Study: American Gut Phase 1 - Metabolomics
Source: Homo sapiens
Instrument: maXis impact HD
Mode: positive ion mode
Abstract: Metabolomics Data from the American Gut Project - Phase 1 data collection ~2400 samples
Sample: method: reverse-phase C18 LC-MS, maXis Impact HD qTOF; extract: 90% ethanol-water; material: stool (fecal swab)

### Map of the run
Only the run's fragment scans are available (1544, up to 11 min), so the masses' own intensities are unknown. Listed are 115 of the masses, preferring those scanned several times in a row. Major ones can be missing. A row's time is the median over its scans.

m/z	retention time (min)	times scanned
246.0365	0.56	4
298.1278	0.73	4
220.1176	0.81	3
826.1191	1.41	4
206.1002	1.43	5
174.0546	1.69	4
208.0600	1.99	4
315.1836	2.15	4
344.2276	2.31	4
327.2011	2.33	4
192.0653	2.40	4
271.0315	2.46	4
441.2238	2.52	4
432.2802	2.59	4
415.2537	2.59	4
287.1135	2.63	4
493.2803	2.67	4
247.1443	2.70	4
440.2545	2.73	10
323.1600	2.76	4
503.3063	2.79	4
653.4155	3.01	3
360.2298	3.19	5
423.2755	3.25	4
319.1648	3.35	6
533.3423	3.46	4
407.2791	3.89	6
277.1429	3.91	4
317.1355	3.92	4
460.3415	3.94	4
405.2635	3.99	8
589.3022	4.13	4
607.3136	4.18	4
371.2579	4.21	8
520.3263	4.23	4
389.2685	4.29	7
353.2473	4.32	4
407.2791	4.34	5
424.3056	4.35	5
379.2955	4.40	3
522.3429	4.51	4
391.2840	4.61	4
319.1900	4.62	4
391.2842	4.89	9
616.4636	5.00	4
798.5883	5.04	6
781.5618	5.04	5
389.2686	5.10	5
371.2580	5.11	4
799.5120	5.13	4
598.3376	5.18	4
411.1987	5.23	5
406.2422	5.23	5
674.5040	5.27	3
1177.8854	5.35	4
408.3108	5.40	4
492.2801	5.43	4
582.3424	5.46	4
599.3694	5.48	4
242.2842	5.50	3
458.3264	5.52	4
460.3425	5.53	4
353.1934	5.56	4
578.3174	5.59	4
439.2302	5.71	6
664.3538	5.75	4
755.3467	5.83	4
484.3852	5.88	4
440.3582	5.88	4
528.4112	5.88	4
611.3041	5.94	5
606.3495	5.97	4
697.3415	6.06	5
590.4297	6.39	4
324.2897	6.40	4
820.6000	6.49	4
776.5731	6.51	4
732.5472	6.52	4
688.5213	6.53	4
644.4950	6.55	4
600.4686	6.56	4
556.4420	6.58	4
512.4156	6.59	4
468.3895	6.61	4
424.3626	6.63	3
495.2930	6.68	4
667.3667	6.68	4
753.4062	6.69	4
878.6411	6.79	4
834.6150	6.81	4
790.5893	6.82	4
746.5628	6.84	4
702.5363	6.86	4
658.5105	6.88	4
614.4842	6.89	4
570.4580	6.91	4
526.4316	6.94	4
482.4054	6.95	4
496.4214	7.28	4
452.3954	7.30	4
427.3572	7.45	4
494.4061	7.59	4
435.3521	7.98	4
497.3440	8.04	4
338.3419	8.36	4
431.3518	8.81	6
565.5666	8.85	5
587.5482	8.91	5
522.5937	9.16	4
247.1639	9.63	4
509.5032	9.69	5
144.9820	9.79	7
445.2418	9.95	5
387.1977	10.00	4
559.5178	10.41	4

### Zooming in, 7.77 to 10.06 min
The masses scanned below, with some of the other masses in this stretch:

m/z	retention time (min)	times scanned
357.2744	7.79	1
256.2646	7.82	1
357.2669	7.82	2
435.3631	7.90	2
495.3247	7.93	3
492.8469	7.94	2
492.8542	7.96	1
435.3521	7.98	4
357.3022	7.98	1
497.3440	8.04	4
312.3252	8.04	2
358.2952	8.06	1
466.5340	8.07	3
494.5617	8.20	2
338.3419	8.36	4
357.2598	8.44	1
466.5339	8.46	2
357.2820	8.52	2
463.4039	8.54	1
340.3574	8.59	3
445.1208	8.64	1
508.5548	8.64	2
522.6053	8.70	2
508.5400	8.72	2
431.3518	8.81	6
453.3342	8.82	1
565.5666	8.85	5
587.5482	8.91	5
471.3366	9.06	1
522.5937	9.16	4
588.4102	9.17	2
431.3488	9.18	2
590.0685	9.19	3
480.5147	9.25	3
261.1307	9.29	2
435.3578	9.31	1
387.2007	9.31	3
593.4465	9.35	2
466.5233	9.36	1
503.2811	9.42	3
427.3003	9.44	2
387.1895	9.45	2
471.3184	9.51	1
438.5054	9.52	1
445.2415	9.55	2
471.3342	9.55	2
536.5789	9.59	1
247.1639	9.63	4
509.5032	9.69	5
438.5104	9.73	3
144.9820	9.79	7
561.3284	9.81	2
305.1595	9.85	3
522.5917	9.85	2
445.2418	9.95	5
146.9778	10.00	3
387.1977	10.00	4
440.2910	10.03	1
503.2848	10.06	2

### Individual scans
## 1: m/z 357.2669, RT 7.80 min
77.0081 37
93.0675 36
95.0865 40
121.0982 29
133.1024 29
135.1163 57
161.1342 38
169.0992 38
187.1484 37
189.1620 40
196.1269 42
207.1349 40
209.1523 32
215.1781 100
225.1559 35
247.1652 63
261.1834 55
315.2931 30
Small ions: 135.1163 C10H15+, 95.0865 C7H11+.

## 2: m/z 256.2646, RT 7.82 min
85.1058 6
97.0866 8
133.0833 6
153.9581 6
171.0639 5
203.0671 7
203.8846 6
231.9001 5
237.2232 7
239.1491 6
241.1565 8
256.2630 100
Ion formula probably C16H34NO+. This scan alone may not settle the call.

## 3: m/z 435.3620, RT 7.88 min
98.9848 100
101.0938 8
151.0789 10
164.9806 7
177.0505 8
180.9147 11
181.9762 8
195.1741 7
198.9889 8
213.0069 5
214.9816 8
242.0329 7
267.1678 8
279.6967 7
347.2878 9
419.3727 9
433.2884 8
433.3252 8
[M+H]+ of C24H51O4P; a weak lead is Tris(2-ethylhexyl)phosphate, CCCCC(CC)COP(=O)(OCC(CC)CCCC)OCC(CC)CCCC or something close to it. This scan alone may not settle the call. Estimated probability 0.56.
Candidates for C24H51O4P [M+H]+, with the chance of each:
0.36 Tris(2-ethylhexyl)phosphate, CCCCC(CC)COP(=O)(OCC(CC)CCCC)OCC(CC)CCCC
0.04 didodecyl hydrogen phosphate, CCCCCCCCCCCCOP(=O)(O)OCCCCCCCCCCCC
0.04 trioctyl phosphate, CCCCCCCCOP(=O)(OCCCCCCCC)OCCCCCCCC
0.56 other
Peak assignments:
98.9848 H4O4P+
195.1741 C13H23O+

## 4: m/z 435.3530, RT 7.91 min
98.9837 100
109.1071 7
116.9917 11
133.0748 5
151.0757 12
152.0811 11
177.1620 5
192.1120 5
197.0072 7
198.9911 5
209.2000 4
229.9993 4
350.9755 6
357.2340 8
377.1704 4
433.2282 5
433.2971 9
[M+Na]+ of C24H48N2O3; a weak lead is 2-amino-6-(octadecanoylamino)hexanoic acid, CCCCCCCCCCCCCCCCCC(=O)NCCCCC(N)C(=O)O or something close to it. This scan alone may not settle the call. Estimated probability 0.55.
Peak assignments:
151.0757 C9H11O2+
209.2000 C11H26N2Na+

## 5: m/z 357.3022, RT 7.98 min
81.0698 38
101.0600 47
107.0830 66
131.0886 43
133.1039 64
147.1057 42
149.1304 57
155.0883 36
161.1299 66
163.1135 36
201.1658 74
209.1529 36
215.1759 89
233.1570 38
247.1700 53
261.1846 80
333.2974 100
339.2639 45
Small ions: 101.0600 C5H9O2+, 81.0698 C6H9+.

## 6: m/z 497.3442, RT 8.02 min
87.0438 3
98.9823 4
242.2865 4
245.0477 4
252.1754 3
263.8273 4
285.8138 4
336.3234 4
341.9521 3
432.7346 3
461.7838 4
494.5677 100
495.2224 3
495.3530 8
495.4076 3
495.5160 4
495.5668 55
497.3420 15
Ion formula probably C28H49O7+. This scan alone may not settle the call. Much of the strong signal is not assigned to this ion.

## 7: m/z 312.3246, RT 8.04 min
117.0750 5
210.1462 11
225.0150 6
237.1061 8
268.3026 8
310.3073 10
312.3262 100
Ion formula probably C20H42NO+. This scan alone may not settle the call.

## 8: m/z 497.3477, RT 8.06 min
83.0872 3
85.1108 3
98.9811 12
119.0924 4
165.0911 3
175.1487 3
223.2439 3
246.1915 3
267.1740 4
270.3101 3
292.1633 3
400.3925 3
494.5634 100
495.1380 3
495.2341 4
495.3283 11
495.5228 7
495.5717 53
Ion formula probably C28H49O7+. This scan alone may not settle the call. Much of the strong signal is not assigned to this ion.

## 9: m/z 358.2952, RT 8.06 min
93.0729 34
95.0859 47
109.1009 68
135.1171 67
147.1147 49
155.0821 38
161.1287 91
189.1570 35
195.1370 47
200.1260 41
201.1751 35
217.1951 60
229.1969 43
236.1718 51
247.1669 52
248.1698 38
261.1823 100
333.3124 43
Ion formula probably C20H40NO4+.

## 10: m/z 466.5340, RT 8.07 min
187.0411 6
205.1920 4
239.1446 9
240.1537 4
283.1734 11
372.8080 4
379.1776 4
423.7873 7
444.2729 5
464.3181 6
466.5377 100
Ion formula probably C32H68N+. This scan alone may not settle the call.

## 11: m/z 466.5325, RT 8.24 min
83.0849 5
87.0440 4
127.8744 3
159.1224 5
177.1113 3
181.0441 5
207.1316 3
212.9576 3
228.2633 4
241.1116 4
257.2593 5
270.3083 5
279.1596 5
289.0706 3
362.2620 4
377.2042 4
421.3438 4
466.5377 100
Ion formula probably C32H68N+. This scan alone may not settle the call.

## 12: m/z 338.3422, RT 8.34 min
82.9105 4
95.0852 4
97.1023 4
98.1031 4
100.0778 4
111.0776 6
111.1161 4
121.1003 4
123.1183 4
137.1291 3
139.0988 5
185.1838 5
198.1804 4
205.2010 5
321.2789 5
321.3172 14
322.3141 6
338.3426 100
Likely the lipid FA 22:1 amide (C22H43NO, [M+H]+).

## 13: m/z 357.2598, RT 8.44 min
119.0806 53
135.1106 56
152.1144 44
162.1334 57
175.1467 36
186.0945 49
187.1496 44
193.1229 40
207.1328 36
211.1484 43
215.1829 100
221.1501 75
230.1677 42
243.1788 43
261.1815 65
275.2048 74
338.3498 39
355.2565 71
Small ions: 119.0806 C4H11N2O2+.

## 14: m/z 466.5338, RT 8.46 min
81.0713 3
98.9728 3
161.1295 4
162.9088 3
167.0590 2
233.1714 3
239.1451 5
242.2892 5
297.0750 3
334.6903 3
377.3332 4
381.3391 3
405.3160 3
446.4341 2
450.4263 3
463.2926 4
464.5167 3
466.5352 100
Ion formula probably C32H68N+.

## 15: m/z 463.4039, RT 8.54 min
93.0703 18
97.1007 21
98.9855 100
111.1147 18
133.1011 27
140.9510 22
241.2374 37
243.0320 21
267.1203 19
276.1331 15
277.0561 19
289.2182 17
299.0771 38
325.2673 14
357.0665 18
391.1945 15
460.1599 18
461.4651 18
Small ions: 133.1011 C10H13+, 97.1007 C7H13+, 93.0703 C7H9+.

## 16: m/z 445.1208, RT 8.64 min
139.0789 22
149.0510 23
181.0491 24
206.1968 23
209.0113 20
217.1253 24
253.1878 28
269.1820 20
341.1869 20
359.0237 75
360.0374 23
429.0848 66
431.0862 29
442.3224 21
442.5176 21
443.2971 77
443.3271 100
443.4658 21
Ion formula probably C20H26KN2O5S+. This scan alone may not settle the call.

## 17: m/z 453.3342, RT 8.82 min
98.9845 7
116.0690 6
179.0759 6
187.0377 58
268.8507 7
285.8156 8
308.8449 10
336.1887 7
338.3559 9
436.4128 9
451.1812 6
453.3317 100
Ion formula probably C28H46NaO3+. This ion alone may not settle the call. Estimated probability 0.83.
Peak assignments:
187.0377 C9H8NaO3+
453.3317 C28H46NaO3+ precursor

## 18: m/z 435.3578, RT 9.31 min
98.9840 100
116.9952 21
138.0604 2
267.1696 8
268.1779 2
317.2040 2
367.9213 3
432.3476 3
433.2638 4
[M+H]+ of C24H51O4P; best candidate, uncertain: Tris(2-ethylhexyl)phosphate, CCCCC(CC)COP(=O)(OCC(CC)CCCC)OCC(CC)CCCC. This scan alone may not settle the call. Estimated probability 0.58.
Candidates for C24H51O4P [M+H]+, with the chance of each:
0.58 Tris(2-ethylhexyl)phosphate, CCCCC(CC)COP(=O)(OCC(CC)CCCC)OCC(CC)CCCC
0.04 dodecyl dihexyl phosphate, CCCCCCCCCCCCOP(=O)(OCCCCCC)OCCCCCC
0.38 other
Peak assignments:
98.9840 H4O4P+

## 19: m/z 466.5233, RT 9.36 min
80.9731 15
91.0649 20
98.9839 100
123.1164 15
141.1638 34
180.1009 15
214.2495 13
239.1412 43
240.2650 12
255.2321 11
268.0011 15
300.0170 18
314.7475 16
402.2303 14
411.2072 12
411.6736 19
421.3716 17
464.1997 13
Small ions: 141.1638 C10H21+, 123.1164 C9H15+.

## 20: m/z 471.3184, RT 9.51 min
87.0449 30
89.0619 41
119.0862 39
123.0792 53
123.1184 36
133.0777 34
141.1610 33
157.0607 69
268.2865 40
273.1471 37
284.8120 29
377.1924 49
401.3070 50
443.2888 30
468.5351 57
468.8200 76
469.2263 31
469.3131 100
Mass differences fit C2H4 to 443.2888. Small ions: 157.0607 C6H9N2O3+, 119.0862 C9H11+, 87.0449 C4H7O2+.

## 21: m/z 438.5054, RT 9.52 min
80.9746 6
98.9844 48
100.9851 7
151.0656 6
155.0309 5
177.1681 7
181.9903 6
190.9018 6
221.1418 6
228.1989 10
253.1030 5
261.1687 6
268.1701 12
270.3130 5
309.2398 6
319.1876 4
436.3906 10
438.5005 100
Reads as inorganic or metal-containing ion. This scan alone may not settle the call. Estimated probability 0.71.

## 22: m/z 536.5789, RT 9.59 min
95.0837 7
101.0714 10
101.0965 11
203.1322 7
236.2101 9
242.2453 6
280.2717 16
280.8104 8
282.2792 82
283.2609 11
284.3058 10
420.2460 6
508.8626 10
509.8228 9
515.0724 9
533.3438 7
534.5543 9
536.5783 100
Ion formula probably C36H74NO+. This scan alone may not settle the call. Estimated probability 0.80.
Candidates for C36H73NO [M+H]+, with the chance of each:
0.10 N-octadecyloctadecan-1-imine oxide, CCCCCCCCCCCCCCCCCC=[N+]([O-])CCCCCCCCCCCCCCCCCC
0.08 N-octadecyloctadecanamide, CCCCCCCCCCCCCCCCCCNC(=O)CCCCCCCCCCCCCCCCC
0.03 16-methyl-N-(16-methylheptadecyl)heptadecanamide, CC(C)CCCCCCCCCCCCCCCNC(=O)CCCCCCCCCCCCCCC(C)C
0.79 other
Peak assignments:
101.0965 C6H13O+
282.2792 C18H36NO+
536.5783 C36H74NO+ precursor

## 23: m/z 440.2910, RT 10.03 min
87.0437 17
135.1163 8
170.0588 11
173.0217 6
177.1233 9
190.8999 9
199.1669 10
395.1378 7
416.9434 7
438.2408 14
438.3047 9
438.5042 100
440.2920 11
Small ions: 135.1163 C10H15+, 87.0437 C4H7O2+.

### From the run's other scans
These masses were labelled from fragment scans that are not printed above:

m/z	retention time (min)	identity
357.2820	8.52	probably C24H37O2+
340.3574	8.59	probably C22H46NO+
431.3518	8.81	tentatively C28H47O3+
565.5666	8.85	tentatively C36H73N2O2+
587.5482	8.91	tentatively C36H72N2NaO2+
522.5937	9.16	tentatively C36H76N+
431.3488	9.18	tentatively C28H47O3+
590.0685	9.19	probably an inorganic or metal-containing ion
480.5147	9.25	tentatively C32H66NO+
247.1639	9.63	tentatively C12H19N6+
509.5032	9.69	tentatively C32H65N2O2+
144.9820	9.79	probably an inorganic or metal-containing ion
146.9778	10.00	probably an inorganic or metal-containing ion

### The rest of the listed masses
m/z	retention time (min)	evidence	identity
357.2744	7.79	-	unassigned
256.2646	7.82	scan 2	tentatively C16H34NO+
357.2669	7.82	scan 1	unassigned
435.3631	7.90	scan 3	tentatively Tris(2-ethylhexyl)phosphate or an isomer, C24H51O4P [M+H]+, usually a lab contaminant
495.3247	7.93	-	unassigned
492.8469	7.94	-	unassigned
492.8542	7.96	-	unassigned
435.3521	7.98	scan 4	tentatively 2-amino-6-(octadecanoylamino)hexanoic acid or an isomer, C24H48N2O3 [M+Na]+
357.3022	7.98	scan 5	unassigned
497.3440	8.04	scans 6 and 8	tentatively C28H49O7+ (the spectrum may be mixed)
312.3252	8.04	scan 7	tentatively C20H42NO+
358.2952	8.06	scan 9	tentatively C20H40NO4+
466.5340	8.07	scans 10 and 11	tentatively C32H68N+
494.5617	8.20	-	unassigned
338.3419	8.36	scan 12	likely FA 22:1 amide, C22H43NO [M+H]+, usually a lab contaminant
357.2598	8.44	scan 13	unassigned
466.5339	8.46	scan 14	tentatively C32H68N+
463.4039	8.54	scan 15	unassigned
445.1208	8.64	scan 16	tentatively C20H26KN2O5S+
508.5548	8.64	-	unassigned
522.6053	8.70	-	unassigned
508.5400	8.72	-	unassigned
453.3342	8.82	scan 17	tentatively C28H46NaO3+
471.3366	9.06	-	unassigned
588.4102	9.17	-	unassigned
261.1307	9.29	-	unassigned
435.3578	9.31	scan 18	tentatively Tris(2-ethylhexyl)phosphate, C24H51O4P [M+H]+, usually a lab contaminant
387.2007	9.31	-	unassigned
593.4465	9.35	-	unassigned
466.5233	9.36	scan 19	unassigned
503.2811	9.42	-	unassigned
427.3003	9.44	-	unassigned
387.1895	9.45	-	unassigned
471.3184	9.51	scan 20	unassigned
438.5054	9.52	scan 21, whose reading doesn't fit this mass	unassigned
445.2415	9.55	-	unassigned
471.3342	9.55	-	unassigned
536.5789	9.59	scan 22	tentatively C36H74NO+
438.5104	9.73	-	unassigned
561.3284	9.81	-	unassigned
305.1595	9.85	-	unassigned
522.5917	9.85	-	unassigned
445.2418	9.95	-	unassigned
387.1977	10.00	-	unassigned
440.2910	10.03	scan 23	unassigned
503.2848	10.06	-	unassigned